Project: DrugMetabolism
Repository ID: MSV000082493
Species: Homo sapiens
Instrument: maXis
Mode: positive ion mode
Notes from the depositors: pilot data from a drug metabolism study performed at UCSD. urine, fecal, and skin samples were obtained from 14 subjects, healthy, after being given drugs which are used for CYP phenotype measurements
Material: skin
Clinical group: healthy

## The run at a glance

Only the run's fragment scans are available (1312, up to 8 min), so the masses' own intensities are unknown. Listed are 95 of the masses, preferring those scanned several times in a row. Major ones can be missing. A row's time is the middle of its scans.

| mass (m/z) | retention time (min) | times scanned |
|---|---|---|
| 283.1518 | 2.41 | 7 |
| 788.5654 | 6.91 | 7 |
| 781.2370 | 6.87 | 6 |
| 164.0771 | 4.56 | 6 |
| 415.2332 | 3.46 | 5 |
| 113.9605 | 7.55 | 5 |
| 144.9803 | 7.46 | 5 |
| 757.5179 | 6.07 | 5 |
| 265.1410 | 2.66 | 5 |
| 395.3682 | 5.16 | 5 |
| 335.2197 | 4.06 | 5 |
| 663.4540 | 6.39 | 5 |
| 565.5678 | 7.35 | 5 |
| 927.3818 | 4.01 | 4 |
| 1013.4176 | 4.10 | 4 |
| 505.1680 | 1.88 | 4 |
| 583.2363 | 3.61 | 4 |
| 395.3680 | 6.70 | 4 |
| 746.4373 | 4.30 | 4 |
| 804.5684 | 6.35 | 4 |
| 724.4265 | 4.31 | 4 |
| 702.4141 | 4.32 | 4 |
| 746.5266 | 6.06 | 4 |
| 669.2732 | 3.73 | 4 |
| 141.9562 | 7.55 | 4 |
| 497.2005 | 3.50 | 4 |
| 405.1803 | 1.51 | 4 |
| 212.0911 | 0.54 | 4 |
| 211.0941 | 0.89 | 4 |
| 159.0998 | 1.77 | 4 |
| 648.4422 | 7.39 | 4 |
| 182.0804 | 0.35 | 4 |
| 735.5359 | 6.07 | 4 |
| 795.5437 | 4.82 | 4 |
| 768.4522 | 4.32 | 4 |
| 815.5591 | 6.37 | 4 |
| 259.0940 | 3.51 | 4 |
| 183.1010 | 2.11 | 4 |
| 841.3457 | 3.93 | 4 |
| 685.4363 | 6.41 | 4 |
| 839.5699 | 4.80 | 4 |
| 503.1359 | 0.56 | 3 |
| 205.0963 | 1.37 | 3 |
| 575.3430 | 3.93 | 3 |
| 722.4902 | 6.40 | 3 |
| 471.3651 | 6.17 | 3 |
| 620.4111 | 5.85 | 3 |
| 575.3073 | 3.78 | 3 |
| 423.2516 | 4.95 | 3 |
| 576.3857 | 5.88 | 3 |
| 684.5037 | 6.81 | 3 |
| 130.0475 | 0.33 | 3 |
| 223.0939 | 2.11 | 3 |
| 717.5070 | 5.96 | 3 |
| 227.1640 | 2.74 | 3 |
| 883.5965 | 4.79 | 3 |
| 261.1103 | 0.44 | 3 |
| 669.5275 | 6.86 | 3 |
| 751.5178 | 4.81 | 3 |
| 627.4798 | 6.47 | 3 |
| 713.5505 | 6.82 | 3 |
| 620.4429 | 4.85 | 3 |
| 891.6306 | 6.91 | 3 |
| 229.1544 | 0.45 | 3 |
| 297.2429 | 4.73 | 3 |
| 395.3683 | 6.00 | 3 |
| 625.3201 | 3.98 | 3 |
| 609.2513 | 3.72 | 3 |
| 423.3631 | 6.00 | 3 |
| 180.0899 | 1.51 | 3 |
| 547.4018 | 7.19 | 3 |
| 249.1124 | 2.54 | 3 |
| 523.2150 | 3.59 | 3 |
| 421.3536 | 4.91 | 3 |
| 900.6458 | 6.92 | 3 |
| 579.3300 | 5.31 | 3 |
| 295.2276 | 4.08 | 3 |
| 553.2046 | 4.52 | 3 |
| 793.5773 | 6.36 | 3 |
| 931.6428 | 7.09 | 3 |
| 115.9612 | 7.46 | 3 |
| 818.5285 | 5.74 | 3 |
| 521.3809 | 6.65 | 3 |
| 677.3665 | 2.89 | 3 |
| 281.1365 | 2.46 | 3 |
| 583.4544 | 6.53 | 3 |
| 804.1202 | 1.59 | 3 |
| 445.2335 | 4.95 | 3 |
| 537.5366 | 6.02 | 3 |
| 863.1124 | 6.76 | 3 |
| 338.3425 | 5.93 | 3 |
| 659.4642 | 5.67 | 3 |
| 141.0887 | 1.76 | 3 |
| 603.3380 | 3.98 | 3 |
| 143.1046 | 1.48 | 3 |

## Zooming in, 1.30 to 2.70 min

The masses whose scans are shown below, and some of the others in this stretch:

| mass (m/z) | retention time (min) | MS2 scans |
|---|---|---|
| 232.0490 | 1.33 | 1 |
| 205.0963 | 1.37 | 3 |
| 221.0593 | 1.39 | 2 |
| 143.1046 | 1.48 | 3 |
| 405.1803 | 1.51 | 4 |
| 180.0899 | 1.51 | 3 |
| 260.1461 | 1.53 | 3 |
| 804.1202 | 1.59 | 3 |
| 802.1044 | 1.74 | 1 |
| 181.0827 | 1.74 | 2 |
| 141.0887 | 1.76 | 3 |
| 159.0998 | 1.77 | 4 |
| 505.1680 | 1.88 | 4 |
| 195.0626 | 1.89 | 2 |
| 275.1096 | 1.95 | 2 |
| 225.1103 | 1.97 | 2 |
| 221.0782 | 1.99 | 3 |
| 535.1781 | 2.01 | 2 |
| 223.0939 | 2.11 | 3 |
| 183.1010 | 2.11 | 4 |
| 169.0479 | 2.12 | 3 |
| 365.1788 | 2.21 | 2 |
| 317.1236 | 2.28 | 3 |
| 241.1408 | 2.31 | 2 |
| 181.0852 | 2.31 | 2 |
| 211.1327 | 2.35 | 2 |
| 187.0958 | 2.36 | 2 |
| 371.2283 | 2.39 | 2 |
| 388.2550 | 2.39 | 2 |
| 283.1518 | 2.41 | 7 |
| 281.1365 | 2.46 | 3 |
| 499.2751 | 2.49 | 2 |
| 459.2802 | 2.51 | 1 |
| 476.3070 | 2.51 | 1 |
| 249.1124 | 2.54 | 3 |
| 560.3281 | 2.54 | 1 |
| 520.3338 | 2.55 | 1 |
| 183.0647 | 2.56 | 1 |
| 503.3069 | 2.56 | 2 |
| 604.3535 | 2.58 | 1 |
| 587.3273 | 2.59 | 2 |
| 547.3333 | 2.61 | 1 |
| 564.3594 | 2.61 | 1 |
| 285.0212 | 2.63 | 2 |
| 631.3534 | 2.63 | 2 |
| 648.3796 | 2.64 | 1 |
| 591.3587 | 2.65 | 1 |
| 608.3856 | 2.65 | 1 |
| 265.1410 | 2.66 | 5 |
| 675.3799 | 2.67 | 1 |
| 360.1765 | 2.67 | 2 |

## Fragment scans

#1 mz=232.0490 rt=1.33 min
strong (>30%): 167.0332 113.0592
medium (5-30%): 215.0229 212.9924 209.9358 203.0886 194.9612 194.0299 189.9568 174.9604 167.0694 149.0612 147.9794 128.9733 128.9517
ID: Mass differences fit NH3 to 215.0229. Ranked ion formulas (unconfirmed): C8H11ClN3O3+, score 0.18. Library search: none.

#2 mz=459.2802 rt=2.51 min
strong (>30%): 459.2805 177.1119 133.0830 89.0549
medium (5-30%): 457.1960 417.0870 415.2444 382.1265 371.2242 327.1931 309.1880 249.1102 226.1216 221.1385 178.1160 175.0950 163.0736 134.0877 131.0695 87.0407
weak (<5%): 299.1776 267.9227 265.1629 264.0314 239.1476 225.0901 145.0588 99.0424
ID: Ion formula C20H43O11+; adduct and structure open. Much of the strong signal is not assigned to this ion.

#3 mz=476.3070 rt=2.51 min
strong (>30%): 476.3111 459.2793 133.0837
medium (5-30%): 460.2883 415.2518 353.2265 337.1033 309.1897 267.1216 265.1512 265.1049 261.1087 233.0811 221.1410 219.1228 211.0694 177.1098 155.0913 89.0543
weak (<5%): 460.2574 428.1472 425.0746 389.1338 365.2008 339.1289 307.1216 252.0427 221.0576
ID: [M+NH4]+ of C20H42O11, probably decaethylene glycol, OCCOCCOCCOCCOCCOCCOCCOCCOCCOCCO. This scan alone may not settle the call.
Chance of each structure for C20H42O11 [M+NH4]+: decaethylene glycol, OCCOCCOCCOCCOCCOCCOCCOCCOCCOCCO: 0.79 | COC(COCCOCCOCCOCCOCCOCCOCCOCCO)OC: 0.03 | not listed: 0.18
Fragment ions: 459.2793 C20H43O11+ (loss of NH3) | 415.2518 C18H39O10+ (piece *OCCOCCOCCOCCOCCOCCOCCOCCOCCO) | 261.1087 C15H17O4+ | 233.0811 C13H13O4+ | 219.1228 C10H19O5+ | 177.1098 C8H17O4+ (piece *CCOCCOCCOCCO) | 133.0837 C6H13O3+ (piece *CCOCCOCCO)

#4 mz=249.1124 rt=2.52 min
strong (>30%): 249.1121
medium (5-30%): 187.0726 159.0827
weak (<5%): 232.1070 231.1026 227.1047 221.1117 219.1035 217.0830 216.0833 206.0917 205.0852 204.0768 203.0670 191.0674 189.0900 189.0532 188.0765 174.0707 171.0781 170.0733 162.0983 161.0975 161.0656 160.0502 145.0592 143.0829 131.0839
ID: Ion formula C14H17O4+; adduct and structure open.

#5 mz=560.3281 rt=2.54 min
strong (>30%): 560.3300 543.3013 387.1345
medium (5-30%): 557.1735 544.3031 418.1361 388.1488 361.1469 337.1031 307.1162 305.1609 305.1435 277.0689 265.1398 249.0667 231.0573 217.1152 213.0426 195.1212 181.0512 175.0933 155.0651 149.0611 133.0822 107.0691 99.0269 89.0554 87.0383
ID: Mass differences fit NH3 to 543.3013. Fragments with one fitting formula: 107.0691 C4H11O3+. No formula scored well. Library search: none.

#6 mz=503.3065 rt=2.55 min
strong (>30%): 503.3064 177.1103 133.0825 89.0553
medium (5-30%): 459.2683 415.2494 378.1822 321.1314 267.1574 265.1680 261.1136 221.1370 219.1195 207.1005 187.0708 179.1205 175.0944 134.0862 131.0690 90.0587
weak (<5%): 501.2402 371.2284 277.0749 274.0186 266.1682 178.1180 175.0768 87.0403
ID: undecaethylene glycol, OCCOCCOCCOCCOCCOCCOCCOCCOCCOCCOCCO; C22H46O12, [M+H]+. No standard was run.

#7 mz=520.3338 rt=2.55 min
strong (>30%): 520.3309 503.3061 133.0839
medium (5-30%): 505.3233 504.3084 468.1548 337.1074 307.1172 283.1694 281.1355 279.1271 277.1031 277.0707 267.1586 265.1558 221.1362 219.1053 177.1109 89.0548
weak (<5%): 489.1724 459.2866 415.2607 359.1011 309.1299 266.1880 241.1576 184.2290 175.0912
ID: Appears at about the same time as scan 6, and the two masses fit one molecule, C22H46O12, as [M+H]+ there and [M+NH4]+ here. [M+NH4]+ of C22H46O12, probably undecaethylene glycol, OCCOCCOCCOCCOCCOCCOCCOCCOCCOCCOCCO.
Chance of each structure for C22H46O12 [M+NH4]+: undecaethylene glycol, OCCOCCOCCOCCOCCOCCOCCOCCOCCOCCOCCO: 0.82 | not listed: 0.18
Fragment ions: 520.3309 C22H50NO12+ (precursor) | 503.3061 C22H47O12+ (loss of NH3) | 283.1694 C19H23O2+ | 281.1355 C15H21O5+ | 277.1031 C15H17O5+ | 267.1586 C15H23O4+ | 266.1880 C19H24N+ | 265.1558 C19H21O+ | 241.1576 C17H21O+ | 221.1362 C10H21O5+ (piece *CCOCCOCCOCCOCCO) | 177.1109 C8H17O4+ (piece *CCOCCOCCOCCO) | 133.0839 C6H13O3+ (piece *CCOCCOCCO)

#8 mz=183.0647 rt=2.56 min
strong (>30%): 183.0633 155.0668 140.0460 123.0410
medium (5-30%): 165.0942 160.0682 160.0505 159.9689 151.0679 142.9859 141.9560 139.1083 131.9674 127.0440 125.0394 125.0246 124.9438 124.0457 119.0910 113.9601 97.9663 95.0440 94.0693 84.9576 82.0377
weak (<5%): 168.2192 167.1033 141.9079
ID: Ion formula C9H11O4+; adduct and structure open. This scan alone may not settle the call.

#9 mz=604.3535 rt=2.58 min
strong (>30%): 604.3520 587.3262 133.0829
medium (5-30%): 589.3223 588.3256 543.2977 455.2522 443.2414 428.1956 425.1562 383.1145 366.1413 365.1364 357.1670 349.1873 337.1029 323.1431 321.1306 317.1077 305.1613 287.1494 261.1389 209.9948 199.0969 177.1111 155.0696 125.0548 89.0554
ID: Ion formula C26H54NO14+; adduct and structure open. This scan alone may not settle the call.
Fragment ions: 604.3520 C26H54NO14+ (precursor) | 588.3256 C25H50NO14+ (loss of CH4) | 587.3262 C26H51O14+ (loss of NH3) | 543.2977 C24H47O13+ (loss of C2H7NO) | 323.1431 C24H19O+ | 321.1306 C17H21O6+ | 317.1077 C10H21O11+ | 287.1494 C14H23O6+ | 199.0969 C10H15O4+ | 177.1111 C8H17O4+ | 155.0696 C8H11O3+

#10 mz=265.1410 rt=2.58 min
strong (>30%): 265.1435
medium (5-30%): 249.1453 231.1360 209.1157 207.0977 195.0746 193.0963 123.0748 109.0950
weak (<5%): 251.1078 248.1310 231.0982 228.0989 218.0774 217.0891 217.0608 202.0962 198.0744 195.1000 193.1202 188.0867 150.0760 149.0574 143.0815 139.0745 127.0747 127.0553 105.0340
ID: Ion formula probably C15H21O4+. This scan alone may not settle the call.

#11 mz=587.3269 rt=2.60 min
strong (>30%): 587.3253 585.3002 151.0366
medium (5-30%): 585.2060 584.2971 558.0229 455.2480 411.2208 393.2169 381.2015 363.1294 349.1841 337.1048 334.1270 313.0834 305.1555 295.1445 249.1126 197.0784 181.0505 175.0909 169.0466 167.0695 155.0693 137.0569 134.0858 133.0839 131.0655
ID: Ion formula probably C26H51O14+. This scan alone may not settle the call.

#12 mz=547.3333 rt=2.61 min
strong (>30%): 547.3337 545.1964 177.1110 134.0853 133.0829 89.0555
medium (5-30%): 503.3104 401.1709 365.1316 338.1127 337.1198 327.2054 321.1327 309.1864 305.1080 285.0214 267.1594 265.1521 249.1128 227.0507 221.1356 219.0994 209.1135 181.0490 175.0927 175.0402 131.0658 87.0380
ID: Ion formula C24H51O13+; adduct and structure open. This scan alone may not settle the call. Much of the strong signal is not assigned to this ion.

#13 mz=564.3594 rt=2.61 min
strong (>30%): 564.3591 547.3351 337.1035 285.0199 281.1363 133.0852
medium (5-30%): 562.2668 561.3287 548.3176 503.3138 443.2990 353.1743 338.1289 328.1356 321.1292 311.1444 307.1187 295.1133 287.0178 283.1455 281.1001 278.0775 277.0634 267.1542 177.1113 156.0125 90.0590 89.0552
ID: Ion formula probably C24H54NO13+. This scan alone may not settle the call.

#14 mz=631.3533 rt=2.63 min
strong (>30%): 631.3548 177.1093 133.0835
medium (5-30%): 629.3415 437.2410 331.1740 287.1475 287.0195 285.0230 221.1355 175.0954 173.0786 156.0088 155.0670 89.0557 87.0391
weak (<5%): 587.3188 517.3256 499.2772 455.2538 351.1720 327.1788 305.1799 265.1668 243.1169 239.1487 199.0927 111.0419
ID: Ion formula probably C28H55O15+. Another ion of the same compound would help confirm this.

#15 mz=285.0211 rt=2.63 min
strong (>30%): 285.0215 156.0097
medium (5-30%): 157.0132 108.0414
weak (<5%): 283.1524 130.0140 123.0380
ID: [M+H]+ of C10H9ClN4O2S, probably Sulfachloropyridazine, Nc1ccc(S(=O)(=O)Nc2ccc(Cl)nn2)cc1. Class: Benzene and substituted derivatives.
Chance of each structure for C10H9ClN4O2S [M+H]+: Sulfachloropyridazine, Nc1ccc(S(=O)(=O)Nc2ccc(Cl)nn2)cc1: 0.89 | Sulfaclozine, Nc1ccc(S(=O)(=O)Nc2cncc(Cl)n2)cc1: 0.04 | not listed: 0.07
Fragment ions: 285.0215 C10H10ClN4O2S+ (precursor) | 156.0097 C6H6NO2S+ (piece *S(=O)(=O)c1ccc(N)cc1)

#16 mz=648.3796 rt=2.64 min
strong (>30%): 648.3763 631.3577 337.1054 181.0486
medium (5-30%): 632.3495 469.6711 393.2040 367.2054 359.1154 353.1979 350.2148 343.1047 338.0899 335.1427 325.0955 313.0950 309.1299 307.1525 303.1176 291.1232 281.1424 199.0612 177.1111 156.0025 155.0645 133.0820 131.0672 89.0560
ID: Ion formula probably C28H58NO15+. This scan alone may not settle the call.
Fragment ions: 648.3763 C28H58NO15+ (precursor) | 632.3495 C27H54NO15+ (loss of CH4) | 359.1154 C12H23O12+ | 350.2148 C16H32NO7+ | 338.0899 C8H20NO13+ | 337.1054 C20H17O5+ | 335.1427 C25H19O+ | 309.1299 C16H21O6+ | 307.1525 C17H23O5+ | 303.1176 C24H15+ | 291.1232 C16H19O5+ | 181.0486 C9H9O4+ | 177.1111 C8H17O4+

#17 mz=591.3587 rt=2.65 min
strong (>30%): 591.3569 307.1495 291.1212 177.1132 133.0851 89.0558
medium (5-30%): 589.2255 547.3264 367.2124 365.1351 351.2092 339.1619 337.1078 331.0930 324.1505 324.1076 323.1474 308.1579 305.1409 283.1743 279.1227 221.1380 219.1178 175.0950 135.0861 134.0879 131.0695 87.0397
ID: Ion formula probably C26H55O14+. Class: Organooxygen compounds.
Fragment ions: 591.3569 C26H55O14+ (precursor) | 547.3264 C24H51O13+ (loss of C2H4O) | 323.1474 C17H23O6+ | 291.1212 C16H19O5+ | 283.1743 C12H27O7+ | 279.1227 C15H19O5+ | 221.1380 C10H21O5+ | 219.1178 C17H15+ | 177.1132 C8H17O4+ | 175.0950 C8H15O4+ | 133.0851 C6H13O3+ | 131.0695 C6H11O3+

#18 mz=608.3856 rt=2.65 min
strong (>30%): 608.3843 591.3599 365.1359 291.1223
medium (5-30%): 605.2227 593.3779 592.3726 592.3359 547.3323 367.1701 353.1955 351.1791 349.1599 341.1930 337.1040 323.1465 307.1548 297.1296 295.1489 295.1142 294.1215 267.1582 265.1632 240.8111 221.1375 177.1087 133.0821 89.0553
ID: Ion formula C26H58NO14+; adduct and structure open. This scan alone may not settle the call.

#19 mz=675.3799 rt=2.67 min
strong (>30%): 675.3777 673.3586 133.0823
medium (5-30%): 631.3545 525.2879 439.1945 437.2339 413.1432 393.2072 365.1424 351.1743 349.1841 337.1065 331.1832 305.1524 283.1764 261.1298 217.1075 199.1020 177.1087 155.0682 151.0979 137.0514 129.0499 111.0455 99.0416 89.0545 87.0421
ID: Ion formula probably C30H59O16+. Another ion of the same compound would help confirm this.

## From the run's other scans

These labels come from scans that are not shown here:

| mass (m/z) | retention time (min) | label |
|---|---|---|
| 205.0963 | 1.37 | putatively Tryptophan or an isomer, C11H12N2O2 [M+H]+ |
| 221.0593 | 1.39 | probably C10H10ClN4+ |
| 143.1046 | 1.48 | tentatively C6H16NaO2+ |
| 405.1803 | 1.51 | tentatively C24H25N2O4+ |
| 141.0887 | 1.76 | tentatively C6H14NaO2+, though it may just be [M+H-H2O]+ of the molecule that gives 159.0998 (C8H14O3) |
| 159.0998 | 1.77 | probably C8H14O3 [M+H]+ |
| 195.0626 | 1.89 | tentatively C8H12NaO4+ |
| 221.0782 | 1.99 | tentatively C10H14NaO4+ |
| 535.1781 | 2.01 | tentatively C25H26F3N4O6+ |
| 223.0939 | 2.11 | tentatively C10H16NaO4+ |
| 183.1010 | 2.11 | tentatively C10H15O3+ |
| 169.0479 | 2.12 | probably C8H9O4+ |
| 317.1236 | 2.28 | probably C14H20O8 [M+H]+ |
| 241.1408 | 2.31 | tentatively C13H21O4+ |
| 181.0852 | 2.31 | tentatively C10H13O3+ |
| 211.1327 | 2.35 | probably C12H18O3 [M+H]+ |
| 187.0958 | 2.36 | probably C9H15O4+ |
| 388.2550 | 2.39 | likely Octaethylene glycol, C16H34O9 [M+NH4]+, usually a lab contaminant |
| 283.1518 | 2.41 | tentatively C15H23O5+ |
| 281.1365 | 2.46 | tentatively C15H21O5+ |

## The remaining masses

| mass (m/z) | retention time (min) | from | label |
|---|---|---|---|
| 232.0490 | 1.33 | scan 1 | unknown |
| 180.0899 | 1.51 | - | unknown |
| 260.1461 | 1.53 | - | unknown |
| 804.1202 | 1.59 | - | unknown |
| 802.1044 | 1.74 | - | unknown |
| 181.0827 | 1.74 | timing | probably [M+Na]+ of the molecule that gives 159.0998 (C8H14O3) |
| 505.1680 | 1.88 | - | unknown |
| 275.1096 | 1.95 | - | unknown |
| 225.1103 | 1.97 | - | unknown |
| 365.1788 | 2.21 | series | likely a PEG-type polymer or detergent, in a series 44.026 Da apart in neutral mass |
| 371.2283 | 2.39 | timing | probably [M+H]+ of the molecule that gives 388.2550 (likely Octaethylene glycol), usually a lab contaminant |
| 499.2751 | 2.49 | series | likely a PEG-type polymer or detergent, in a series 44.026 Da apart in neutral mass |
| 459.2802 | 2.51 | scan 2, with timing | probably [M+H]+ of the molecule that gives 476.3070 (likely decaethylene glycol), usually a lab contaminant |
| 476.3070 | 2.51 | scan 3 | likely decaethylene glycol, C20H42O11 [M+NH4]+, usually a lab contaminant |
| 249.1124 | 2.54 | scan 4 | probably C14H17O4+ |
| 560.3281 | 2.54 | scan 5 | unknown |
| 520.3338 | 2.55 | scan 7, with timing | probably [M+NH4]+ of the molecule that gives 503.3069 (likely undecaethylene glycol), usually a lab contaminant |
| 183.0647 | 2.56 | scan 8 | probably C9H11O4+ |
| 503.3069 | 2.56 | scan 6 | likely undecaethylene glycol, C22H46O12 [M+H]+, usually a lab contaminant |
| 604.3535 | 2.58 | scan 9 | probably C26H54NO14+ |
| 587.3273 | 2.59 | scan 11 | tentatively C26H51O14+, in a PEG-type series, so probably a contaminant |
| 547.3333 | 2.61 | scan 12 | probably C24H51O13+ (the spectrum may be mixed), in a PEG-type series, so probably a contaminant |
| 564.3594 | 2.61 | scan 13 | tentatively C24H54NO13+, in a PEG-type series, so probably a contaminant |
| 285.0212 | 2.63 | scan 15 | likely Sulfachloropyridazine, C10H9ClN4O2S [M+H]+, often an added standard |
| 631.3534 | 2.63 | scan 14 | tentatively C28H55O15+, in a PEG-type series, so probably a contaminant |
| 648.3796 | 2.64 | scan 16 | tentatively C28H58NO15+ |
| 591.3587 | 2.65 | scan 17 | tentatively C26H55O14+, in a PEG-type series, so probably a contaminant |
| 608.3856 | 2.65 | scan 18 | probably C26H58NO14+, in a PEG-type series, so probably a contaminant |
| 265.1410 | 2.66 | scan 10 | tentatively C15H21O4+ |
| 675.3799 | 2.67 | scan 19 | tentatively C30H59O16+, in a PEG-type series, so probably a contaminant |
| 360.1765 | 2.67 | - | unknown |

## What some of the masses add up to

- At 1.77 min, 2 masses probably come from one molecule, C8H14O3: 159.0998 [M+H]+ and 181.0827 [M+Na]+.
- At 2.39 min, 2 masses probably come from one molecule, likely Octaethylene glycol (C16H34O9), usually a lab contaminant: 388.2550 [M+NH4]+ and 371.2283 [M+H]+.
- At 2.51 min, 2 masses probably come from one molecule, likely decaethylene glycol (C20H42O11), usually a lab contaminant: 476.3070 [M+NH4]+ and 459.2802 [M+H]+.
- At 2.56 min, 2 masses probably come from one molecule, likely undecaethylene glycol (C22H46O12), usually a lab contaminant: 503.3069 [M+H]+ and 520.3338 [M+NH4]+.